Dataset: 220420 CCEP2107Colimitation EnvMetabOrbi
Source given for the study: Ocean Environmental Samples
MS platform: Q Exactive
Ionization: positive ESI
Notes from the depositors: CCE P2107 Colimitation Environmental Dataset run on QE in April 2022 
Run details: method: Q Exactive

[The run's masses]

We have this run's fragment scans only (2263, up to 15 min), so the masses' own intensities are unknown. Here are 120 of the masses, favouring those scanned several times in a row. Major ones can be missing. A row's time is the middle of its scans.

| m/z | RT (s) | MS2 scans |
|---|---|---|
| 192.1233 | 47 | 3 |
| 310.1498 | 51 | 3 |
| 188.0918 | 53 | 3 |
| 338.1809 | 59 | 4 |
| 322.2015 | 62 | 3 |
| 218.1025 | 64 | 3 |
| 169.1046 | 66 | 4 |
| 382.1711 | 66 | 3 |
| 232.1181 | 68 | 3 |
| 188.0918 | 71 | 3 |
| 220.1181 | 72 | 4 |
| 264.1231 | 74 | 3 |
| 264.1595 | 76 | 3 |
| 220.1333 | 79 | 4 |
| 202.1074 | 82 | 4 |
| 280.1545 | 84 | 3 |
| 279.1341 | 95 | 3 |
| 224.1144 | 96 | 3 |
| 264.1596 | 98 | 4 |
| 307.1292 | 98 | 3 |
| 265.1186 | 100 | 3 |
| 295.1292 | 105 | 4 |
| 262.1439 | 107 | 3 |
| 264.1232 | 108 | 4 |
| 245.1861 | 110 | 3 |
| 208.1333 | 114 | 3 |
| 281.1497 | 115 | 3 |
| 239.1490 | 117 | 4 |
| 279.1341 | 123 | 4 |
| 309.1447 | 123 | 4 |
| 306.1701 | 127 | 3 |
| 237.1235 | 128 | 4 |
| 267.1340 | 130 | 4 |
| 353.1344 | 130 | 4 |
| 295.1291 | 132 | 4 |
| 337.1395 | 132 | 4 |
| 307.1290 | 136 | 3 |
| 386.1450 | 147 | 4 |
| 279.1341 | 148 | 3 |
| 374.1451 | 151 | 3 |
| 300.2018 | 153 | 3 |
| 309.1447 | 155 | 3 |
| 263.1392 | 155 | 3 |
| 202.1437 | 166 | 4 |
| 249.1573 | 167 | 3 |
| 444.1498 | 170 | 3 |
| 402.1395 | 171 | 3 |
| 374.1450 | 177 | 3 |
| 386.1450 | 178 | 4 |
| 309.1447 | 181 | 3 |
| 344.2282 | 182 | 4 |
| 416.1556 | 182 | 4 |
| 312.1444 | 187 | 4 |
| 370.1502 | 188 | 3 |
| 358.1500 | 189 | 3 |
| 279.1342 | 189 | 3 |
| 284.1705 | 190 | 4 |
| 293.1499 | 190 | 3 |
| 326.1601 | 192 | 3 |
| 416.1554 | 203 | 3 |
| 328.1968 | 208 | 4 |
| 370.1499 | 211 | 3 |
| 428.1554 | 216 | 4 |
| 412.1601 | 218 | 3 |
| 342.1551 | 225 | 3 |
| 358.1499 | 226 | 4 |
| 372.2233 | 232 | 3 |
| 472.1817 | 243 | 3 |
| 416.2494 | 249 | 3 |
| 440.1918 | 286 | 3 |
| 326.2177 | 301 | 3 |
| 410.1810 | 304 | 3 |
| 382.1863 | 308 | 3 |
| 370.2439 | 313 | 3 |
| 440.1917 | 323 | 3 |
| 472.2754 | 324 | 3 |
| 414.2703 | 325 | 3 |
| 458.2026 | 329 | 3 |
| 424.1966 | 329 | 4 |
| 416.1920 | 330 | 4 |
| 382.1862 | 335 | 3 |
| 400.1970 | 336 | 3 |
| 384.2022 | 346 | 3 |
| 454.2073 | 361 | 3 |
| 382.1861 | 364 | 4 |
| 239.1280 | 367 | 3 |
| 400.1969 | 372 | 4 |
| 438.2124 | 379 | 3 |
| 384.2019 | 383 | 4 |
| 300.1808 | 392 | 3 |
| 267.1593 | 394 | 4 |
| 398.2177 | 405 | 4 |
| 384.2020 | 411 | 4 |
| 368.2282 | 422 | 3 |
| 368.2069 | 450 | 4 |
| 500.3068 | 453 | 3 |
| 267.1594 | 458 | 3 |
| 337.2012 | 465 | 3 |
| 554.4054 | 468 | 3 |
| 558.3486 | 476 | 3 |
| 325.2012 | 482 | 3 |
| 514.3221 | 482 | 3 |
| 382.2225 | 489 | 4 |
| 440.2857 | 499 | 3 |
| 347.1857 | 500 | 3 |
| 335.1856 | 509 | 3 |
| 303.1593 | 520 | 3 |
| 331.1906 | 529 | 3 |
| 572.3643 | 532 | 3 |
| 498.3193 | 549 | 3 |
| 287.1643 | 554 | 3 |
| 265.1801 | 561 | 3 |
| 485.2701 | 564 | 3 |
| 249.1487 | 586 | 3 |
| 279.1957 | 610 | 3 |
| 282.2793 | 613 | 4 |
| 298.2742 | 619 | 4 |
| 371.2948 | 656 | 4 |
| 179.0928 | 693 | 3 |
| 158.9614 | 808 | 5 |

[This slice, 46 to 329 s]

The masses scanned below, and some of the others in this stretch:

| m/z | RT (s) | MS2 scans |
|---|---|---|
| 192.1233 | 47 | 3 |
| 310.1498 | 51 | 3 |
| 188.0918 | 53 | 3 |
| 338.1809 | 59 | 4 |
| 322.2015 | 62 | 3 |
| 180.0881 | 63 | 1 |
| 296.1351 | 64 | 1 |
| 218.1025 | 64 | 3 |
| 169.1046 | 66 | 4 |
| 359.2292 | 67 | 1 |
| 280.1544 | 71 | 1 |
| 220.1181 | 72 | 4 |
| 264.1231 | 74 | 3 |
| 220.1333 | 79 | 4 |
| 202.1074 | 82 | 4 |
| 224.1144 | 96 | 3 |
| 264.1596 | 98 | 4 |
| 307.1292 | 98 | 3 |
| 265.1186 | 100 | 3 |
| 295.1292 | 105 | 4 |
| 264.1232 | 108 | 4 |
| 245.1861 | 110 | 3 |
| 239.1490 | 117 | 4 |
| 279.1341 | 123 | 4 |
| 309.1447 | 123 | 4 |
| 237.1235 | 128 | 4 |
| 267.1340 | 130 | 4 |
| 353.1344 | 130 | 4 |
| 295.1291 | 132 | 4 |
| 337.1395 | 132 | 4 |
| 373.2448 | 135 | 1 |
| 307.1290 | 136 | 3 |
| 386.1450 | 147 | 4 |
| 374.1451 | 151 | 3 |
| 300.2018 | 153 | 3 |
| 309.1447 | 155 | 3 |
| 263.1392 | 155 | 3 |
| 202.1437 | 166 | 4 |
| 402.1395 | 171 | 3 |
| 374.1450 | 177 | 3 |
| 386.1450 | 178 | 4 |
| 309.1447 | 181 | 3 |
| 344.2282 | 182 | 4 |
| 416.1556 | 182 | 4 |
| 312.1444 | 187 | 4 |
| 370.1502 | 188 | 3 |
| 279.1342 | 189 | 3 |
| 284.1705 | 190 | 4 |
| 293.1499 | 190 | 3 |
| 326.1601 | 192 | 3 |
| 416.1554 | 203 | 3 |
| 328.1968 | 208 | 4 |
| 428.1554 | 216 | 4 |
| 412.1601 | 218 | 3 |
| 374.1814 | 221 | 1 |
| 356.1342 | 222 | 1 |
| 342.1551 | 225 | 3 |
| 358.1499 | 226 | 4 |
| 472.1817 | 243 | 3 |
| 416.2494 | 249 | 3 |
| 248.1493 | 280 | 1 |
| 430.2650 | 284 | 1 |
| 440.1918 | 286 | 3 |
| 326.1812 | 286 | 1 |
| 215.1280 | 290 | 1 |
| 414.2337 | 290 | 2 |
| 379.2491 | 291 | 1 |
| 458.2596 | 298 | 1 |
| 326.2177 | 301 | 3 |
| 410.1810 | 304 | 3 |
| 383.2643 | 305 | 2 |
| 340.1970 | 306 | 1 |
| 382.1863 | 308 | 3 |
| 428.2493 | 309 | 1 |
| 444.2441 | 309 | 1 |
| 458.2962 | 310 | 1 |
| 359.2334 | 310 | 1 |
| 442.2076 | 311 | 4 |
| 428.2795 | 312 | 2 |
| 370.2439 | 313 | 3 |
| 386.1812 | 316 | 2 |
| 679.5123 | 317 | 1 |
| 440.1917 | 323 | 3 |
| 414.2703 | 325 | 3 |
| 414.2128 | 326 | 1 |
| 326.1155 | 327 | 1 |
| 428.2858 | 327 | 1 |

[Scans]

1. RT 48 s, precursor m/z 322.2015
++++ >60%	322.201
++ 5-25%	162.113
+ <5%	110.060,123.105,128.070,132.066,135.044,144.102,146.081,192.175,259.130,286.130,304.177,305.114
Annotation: Likely formula C18H27NO4 ([M+H]+, ion C18H28NO4+). This scan alone may not settle the call. Estimated probability 0.70.

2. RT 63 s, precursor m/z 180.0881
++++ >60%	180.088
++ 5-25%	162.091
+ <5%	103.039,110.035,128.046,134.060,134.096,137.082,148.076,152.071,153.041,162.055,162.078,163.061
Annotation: Fragments: 137.082 C6H9N4+, 110.035 C4H4N3O+. Likely formula C7H9N5O ([M+H]+, ion C7H10N5O+).

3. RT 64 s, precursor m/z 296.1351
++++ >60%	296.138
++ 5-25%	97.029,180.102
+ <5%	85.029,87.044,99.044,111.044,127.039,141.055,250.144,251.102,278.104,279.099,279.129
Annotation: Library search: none. Formula: undetermined. By mass alone: 111.044 C6H7O2+, 99.044 C5H7O2+, 87.044 C4H7O2+, 85.029 C4H5O2+.

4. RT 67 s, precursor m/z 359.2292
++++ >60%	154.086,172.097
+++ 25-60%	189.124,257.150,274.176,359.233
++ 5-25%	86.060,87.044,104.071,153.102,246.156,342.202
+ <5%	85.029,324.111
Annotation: Assigned ions: 257.150 C12H21N2O4+, 189.124 C8H17N2O3+, 172.097 C8H14NO3+, 154.086 C8H12NO2+. Likely formula C16H30N4O5 ([M+H]+, ion C16H31N4O5+). Estimated probability 0.98.
Possible structures for C16H30N4O5 [M+H]+ (probability): NCCCC(=O)NCCCC(=O)NCCCC(=O)NCCCC(=O)O: 47% | not listed: 53%

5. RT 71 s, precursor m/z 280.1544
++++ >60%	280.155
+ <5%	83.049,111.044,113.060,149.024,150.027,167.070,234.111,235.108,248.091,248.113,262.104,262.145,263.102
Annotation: Ion formula probably C15H22NO4+. Estimated probability 0.82.

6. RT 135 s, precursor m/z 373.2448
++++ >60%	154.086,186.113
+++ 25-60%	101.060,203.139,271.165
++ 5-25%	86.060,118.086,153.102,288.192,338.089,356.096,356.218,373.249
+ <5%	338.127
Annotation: Assigned ions: 203.139 C9H19N2O3+, 186.113 C9H16NO3+, 154.086 C8H12NO2+, 101.060 C5H9O2+. Likely formula C17H32N4O5 ([M+H]+, ion C17H33N4O5+). Estimated probability 0.87.
Possible structures for C17H32N4O5 [M+H]+ (probability): COC(=O)CCCNC(=O)CCCNC(=O)CCCNC(=O)CCCN (in silico): 21% | not listed: 79%

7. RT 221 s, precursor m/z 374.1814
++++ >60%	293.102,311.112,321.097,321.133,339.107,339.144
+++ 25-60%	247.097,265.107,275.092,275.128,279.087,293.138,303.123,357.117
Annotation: Peaks explained: 339.144 C17H23O7+, 293.102 C15H17O6+. Likely formula C17H24O8 ([M+NH4]+, ion C17H28NO8+). Estimated probability 0.97.

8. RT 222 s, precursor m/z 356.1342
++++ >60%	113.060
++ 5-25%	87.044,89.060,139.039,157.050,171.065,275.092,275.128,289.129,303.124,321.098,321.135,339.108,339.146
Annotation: Fragments: 321.098 C16H17O7+, 113.060 C6H9O2+. Ion formula probably C16H22NO8+. Estimated probability 0.81.

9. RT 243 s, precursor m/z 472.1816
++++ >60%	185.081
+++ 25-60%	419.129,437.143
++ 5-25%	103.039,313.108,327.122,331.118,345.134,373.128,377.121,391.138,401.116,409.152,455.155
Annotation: Assigned ions: 391.138 C20H23O8+, 185.081 C9H13O4+, 103.039 C4H7O3+. Likely formula C21H26O11 ([M+NH4]+, ion C21H30NO11+). Estimated probability 0.96.

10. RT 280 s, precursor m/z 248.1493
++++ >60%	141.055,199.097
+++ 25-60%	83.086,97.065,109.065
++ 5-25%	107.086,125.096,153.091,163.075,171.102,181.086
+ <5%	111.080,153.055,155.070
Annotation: Assigned product ions: 199.097 C10H15O4+, 109.065 C7H9O+, 97.065 C6H9O+, 83.086 C6H11+. Likely formula C11H18O5 ([M+NH4]+, ion C11H22NO5+). Estimated probability 0.99.

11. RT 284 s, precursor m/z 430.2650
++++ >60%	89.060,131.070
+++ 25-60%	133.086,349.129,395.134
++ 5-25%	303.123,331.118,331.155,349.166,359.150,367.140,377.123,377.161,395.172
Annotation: The ion is C18H40NO10+. This scan alone may not settle the call. Much of the strong signal is not assigned to this ion.

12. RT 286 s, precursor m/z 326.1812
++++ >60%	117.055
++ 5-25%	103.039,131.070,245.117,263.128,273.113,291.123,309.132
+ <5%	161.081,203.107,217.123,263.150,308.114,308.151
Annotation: Fragment formulas: 161.081 C7H13O4+, 131.070 C6H11O3+, 117.055 C5H9O3+, 103.039 C4H7O3+. Likely formula C13H24O8 ([M+NH4]+, ion C13H28NO8+). Estimated probability 0.94. Class: Carboxylic acids and derivatives.
Possible structures for C13H24O8 [M+NH4]+ (probability): CCOC(=O)COCCOCCOCCOCC(=O)OC (in silico): 7% | COC(=O)CCOCCOCCOCCOCCC(=O)O: 6% | COC(=O)COCCOCCOCCOCCOCC=O: 5% | not listed: 82%

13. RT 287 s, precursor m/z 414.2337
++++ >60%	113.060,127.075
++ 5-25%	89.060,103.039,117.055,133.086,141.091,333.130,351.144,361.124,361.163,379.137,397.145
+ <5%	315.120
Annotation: Peaks explained: 127.075 C7H11O2+, 117.055 C5H9O3+, 113.060 C6H9O2+, 103.039 C4H7O3+. Ion formula probably C17H36NO10+. Estimated probability 0.52.

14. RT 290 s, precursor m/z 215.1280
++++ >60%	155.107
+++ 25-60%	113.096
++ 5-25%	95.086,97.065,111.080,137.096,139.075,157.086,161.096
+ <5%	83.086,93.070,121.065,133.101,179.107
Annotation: Fragment formulas: 155.107 C9H15O2+, 113.096 C7H13O+, 111.080 C7H11O+, 97.065 C6H9O+. [M+H]+ of C11H18O4; best candidate, uncertain: 8,10-dioxoundecanoic acid, CC(=O)CC(=O)CCCCCCC(=O)O. Estimated probability 0.60. Class: Keto acids and derivatives.
Possible structures for C11H18O4 [M+H]+ (probability): 8,10-dioxoundecanoic acid, CC(=O)CC(=O)CCCCCCC(=O)O: 60% | 6,8-dioxononyl acetate, CC(=O)CC(=O)CCCCCOC(C)=O: 3% | not listed: 37%

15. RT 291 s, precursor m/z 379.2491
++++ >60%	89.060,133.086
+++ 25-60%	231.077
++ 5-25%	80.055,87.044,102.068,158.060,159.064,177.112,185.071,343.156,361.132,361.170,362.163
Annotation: Ion formula probably C22H35O5+. Estimated probability 0.72.

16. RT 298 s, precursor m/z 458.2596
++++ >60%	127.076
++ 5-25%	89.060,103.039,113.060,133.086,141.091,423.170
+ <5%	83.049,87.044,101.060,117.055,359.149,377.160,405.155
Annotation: Assigned ions: 127.076 C7H11O2+, 113.060 C6H9O2+, 103.039 C4H7O3+, 89.060 C4H9O2+. Likely formula C19H36O11 ([M+NH4]+, ion C19H40NO11+). Estimated probability 0.84.

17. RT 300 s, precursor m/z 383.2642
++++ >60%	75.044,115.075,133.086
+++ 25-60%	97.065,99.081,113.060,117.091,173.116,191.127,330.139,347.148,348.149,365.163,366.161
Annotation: Fragments: 133.086 C6H13O3+, 115.075 C6H11O2+, 75.044 C3H7O2+. Likely formula C18H38O8 ([M+H]+, ion C18H39O8+). Estimated probability 0.89.

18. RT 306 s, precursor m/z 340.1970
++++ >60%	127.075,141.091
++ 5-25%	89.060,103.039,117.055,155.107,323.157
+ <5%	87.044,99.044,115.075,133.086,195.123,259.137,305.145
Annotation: Fragments: 141.091 C8H13O2+, 127.075 C7H11O2+, 103.039 C4H7O3+. Likely formula C14H26O8 ([M+NH4]+, ion C14H30NO8+). Estimated probability 0.77.

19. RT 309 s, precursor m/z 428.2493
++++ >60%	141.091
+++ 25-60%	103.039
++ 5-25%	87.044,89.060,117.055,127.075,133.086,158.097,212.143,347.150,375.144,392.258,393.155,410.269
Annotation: Fragment formulas: 158.097 C11H12N+, 141.091 C8H13O2+, 127.075 C7H11O2+, 117.055 C5H9O3+, 103.039 C4H7O3+, 89.060 C4H9O2+. Likely formula C18H34O10 ([M+NH4]+, ion C18H38NO10+). Estimated probability 0.87.

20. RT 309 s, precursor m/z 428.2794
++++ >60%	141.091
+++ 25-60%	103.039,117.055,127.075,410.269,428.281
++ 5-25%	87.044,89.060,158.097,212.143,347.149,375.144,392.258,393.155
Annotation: Ion formula probably C26H38NO4+. This scan alone may not settle the call. Estimated probability 0.87.

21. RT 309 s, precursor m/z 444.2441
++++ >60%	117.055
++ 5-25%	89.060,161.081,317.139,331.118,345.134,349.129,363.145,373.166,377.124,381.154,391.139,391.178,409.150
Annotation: Fragment formulas: 161.081 C7H13O4+, 117.055 C5H9O3+, 89.060 C4H9O2+. Tentatively COC(=O)COCCOCCOCCOCCOCCOCCOCC(=O)OC or a related isomer (C18H34O11, [M+NH4]+). Estimated probability 0.52.
Possible structures for C18H34O11 [M+NH4]+ (probability): COC(=O)COCCOCCOCCOCCOCCOCCOCC(=O)OC: 34% | O=C(O)CCOCCOCCOCCOCCOCCOCCOCCC(=O)O: 4% | not listed: 62%

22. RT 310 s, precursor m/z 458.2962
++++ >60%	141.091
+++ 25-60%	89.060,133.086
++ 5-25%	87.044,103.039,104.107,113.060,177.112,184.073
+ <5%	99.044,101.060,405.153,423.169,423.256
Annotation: Fragments: 141.091 C8H13O2+, 89.060 C4H9O2+. Likely formula C20H40O10 ([M+NH4]+, ion C20H44NO10+). Estimated probability 0.86.

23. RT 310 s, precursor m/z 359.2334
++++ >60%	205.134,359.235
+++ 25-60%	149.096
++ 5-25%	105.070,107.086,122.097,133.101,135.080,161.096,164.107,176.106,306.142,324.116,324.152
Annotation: Likely formula C21H30N2O3 ([M+H]+, ion C21H31N2O3+). This scan alone may not settle the call. Estimated probability 0.77.

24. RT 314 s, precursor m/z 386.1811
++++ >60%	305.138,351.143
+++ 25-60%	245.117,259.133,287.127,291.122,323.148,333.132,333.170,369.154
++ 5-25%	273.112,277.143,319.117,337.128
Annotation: Fragments: 369.154 C18H25O8+, 305.138 C17H21O5+. Likely formula C18H24O8 ([M+NH4]+, ion C18H28NO8+). Estimated probability 0.98.

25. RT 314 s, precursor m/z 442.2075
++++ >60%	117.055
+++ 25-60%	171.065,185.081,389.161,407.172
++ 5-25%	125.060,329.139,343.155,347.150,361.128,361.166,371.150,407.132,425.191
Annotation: Fragment formulas: 389.161 C21H25O7+, 361.166 C20H25O6+, 343.155 C20H23O5+, 185.081 C9H13O4+, 171.065 C8H11O4+, 117.055 C5H9O3+. Ion formula probably C21H32NO9+. Estimated probability 0.72.

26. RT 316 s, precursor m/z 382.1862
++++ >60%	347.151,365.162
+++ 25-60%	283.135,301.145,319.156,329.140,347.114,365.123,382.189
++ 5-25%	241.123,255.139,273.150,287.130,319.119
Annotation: The ion is C19H28NO7+. This scan alone may not settle the call.

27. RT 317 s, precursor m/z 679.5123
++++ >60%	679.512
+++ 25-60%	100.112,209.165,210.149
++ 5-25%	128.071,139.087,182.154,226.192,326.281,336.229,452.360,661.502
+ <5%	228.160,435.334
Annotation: Assigned ions: 210.149 C12H20NO2+, 209.165 C12H21N2O+, 100.112 C6H14N+. Tentatively O=C1CCCCC(=O)NCCCCCCNC(=O)CCCCC(=O)NCCCCCCNC(=O)CCCCC(=O)NCCCCCCN1 or a related isomer (C36H66N6O6, [M+H]+). Estimated probability 0.51.
Possible structures for C36H66N6O6 [M+H]+ (probability): O=C1CCCCC(=O)NCCCCCCNC(=O)CCCCC(=O)NCCCCCCNC(=O)CCCCC(=O)NCCCCCCN1: 35% | not listed: 65%

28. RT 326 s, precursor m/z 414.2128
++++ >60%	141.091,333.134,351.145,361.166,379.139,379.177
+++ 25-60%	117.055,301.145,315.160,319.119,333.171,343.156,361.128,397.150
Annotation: Assigned ions: 351.145 C18H23O7+, 333.134 C18H21O6+, 141.091 C8H13O2+. Likely formula C20H28O8 ([M+NH4]+, ion C20H32NO8+).

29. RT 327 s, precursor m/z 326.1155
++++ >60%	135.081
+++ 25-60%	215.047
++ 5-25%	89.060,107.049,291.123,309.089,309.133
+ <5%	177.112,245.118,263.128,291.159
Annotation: Fragments: 309.089 C15H18O5P+, 215.047 C9H12O4P+, 135.081 C9H11O+, 107.049 C7H7O+, 89.060 C4H9O2+. [M+NH4]+ of C15H17O5P; best candidate, uncertain: CC(C)(c1ccc(O)cc1)c1ccc(OP(=O)(O)O)cc1. Estimated probability 0.53.
Possible structures for C15H17O5P [M+NH4]+ (probability): CC(C)(c1ccc(O)cc1)c1ccc(OP(=O)(O)O)cc1: 53% | not listed: 47%

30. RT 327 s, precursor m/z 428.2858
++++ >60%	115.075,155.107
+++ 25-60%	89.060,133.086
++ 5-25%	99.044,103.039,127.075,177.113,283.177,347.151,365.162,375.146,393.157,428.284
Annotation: Fragments: 155.107 C9H15O2+, 115.075 C6H11O2+, 89.060 C4H9O2+. Likely formula C19H38O9 ([M+NH4]+, ion C19H42NO9+). Estimated probability 0.87.

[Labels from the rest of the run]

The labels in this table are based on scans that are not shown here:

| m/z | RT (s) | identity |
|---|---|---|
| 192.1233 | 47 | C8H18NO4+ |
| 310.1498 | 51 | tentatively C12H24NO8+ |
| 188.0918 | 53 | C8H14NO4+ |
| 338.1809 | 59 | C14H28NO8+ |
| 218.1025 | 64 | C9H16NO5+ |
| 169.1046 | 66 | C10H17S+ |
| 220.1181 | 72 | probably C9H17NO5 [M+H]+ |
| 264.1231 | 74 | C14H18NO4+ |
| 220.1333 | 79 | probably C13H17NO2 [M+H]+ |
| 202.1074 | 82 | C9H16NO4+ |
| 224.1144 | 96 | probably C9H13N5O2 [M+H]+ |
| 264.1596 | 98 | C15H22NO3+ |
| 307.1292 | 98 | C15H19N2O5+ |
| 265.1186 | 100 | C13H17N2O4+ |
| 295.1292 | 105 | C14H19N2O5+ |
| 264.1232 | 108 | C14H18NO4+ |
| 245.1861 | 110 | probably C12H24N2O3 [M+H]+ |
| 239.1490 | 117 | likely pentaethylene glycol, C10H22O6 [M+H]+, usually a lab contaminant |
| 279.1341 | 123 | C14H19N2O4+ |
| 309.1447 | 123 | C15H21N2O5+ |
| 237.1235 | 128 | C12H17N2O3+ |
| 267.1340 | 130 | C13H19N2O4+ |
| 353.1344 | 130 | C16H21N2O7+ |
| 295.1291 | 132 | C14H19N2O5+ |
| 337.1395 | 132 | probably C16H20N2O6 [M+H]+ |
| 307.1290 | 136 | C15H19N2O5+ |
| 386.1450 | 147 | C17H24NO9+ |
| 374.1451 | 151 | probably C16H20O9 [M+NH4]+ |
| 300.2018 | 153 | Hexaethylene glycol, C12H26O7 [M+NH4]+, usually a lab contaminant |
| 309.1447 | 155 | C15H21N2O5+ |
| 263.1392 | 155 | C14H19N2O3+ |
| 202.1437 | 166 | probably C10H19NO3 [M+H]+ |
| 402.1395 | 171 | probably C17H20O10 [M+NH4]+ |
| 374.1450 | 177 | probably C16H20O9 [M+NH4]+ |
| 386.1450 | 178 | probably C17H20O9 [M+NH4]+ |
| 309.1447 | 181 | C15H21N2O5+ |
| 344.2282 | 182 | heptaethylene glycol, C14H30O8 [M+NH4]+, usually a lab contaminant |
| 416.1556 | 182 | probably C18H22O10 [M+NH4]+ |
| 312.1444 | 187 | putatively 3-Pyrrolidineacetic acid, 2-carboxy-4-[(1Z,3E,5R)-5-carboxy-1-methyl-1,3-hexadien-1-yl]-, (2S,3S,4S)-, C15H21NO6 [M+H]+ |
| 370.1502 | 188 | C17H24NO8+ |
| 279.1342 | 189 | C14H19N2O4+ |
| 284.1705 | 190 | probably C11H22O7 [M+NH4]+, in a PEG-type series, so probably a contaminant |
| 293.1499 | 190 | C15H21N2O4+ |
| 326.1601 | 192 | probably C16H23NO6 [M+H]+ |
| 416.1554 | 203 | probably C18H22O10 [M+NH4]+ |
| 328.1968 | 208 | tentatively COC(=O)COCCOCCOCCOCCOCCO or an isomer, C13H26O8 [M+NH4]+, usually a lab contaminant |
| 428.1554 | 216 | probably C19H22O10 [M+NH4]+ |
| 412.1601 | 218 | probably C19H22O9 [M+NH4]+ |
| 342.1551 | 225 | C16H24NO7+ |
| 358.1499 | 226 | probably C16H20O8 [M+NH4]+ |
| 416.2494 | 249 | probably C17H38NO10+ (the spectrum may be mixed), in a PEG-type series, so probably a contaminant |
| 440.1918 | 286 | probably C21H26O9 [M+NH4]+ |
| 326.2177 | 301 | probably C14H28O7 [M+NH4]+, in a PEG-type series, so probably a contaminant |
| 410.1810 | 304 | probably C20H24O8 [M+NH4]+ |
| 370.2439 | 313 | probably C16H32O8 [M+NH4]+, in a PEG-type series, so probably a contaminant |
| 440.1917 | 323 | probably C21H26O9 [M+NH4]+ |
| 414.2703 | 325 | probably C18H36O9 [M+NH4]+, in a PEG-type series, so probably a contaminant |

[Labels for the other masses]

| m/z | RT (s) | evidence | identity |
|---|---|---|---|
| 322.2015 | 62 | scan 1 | probably C18H27NO4 [M+H]+ |
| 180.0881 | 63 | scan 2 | probably C7H9N5O [M+H]+ |
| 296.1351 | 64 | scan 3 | no label |
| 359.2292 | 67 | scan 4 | probably C16H30N4O5 [M+H]+ |
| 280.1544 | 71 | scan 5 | tentatively C15H22NO4+ |
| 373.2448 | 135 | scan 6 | probably C17H32N4O5 [M+H]+ |
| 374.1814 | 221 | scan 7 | probably C17H24O8 [M+NH4]+ |
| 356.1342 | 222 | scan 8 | tentatively C16H22NO8+ |
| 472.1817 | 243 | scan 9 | probably C21H26O11 [M+NH4]+ |
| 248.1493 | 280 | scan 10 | probably C11H18O5 [M+NH4]+ |
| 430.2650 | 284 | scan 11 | probably C18H40NO10+ (the spectrum may be mixed), in a PEG-type series, so probably a contaminant |
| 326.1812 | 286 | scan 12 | probably C13H24O8 [M+NH4]+ |
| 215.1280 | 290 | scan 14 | tentatively 8,10-dioxoundecanoic acid, C11H18O4 [M+H]+ |
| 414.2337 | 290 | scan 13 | tentatively C17H36NO10+ |
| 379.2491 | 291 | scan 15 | tentatively C22H35O5+ |
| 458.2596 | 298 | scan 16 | probably C19H36O11 [M+NH4]+ |
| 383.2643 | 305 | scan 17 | probably C18H38O8 [M+H]+ |
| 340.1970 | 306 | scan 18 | probably C14H26O8 [M+NH4]+, in a PEG-type series, so probably a contaminant |
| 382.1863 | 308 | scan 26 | probably C19H28NO7+ |
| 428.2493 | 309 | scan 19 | probably C18H34O10 [M+NH4]+, in a PEG-type series, so probably a contaminant |
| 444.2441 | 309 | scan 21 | tentatively COC(=O)COCCOCCOCCOCCOCCOCCOCC(=O)OC or an isomer, C18H34O11 [M+NH4]+, usually a lab contaminant |
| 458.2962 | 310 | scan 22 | probably C20H40O10 [M+NH4]+, in a PEG-type series, so probably a contaminant |
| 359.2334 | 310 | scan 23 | probably C21H30N2O3 [M+H]+ |
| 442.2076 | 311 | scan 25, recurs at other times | tentatively C21H32NO9+ (perhaps background, or a peak's tail) |
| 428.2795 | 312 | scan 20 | tentatively C26H38NO4+ |
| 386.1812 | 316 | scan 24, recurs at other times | probably C18H24O8 [M+NH4]+ (perhaps background, or a peak's tail) |
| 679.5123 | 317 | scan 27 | tentatively O=C1CCCCC(=O)NCCCCCCNC(=O)CCCCC(=O)NCCCCCCNC(=O)CCCCC(=O)NCCCCCCN1 or an isomer, C36H66N6O6 [M+H]+, usually a lab contaminant |
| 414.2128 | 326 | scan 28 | probably C20H28O8 [M+NH4]+ |
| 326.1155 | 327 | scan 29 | tentatively CC(C)(c1ccc(O)cc1)c1ccc(OP(=O)(O)O)cc1, C15H17O5P [M+NH4]+ |
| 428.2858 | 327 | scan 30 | probably C19H38O9 [M+NH4]+, in a PEG-type series, so probably a contaminant |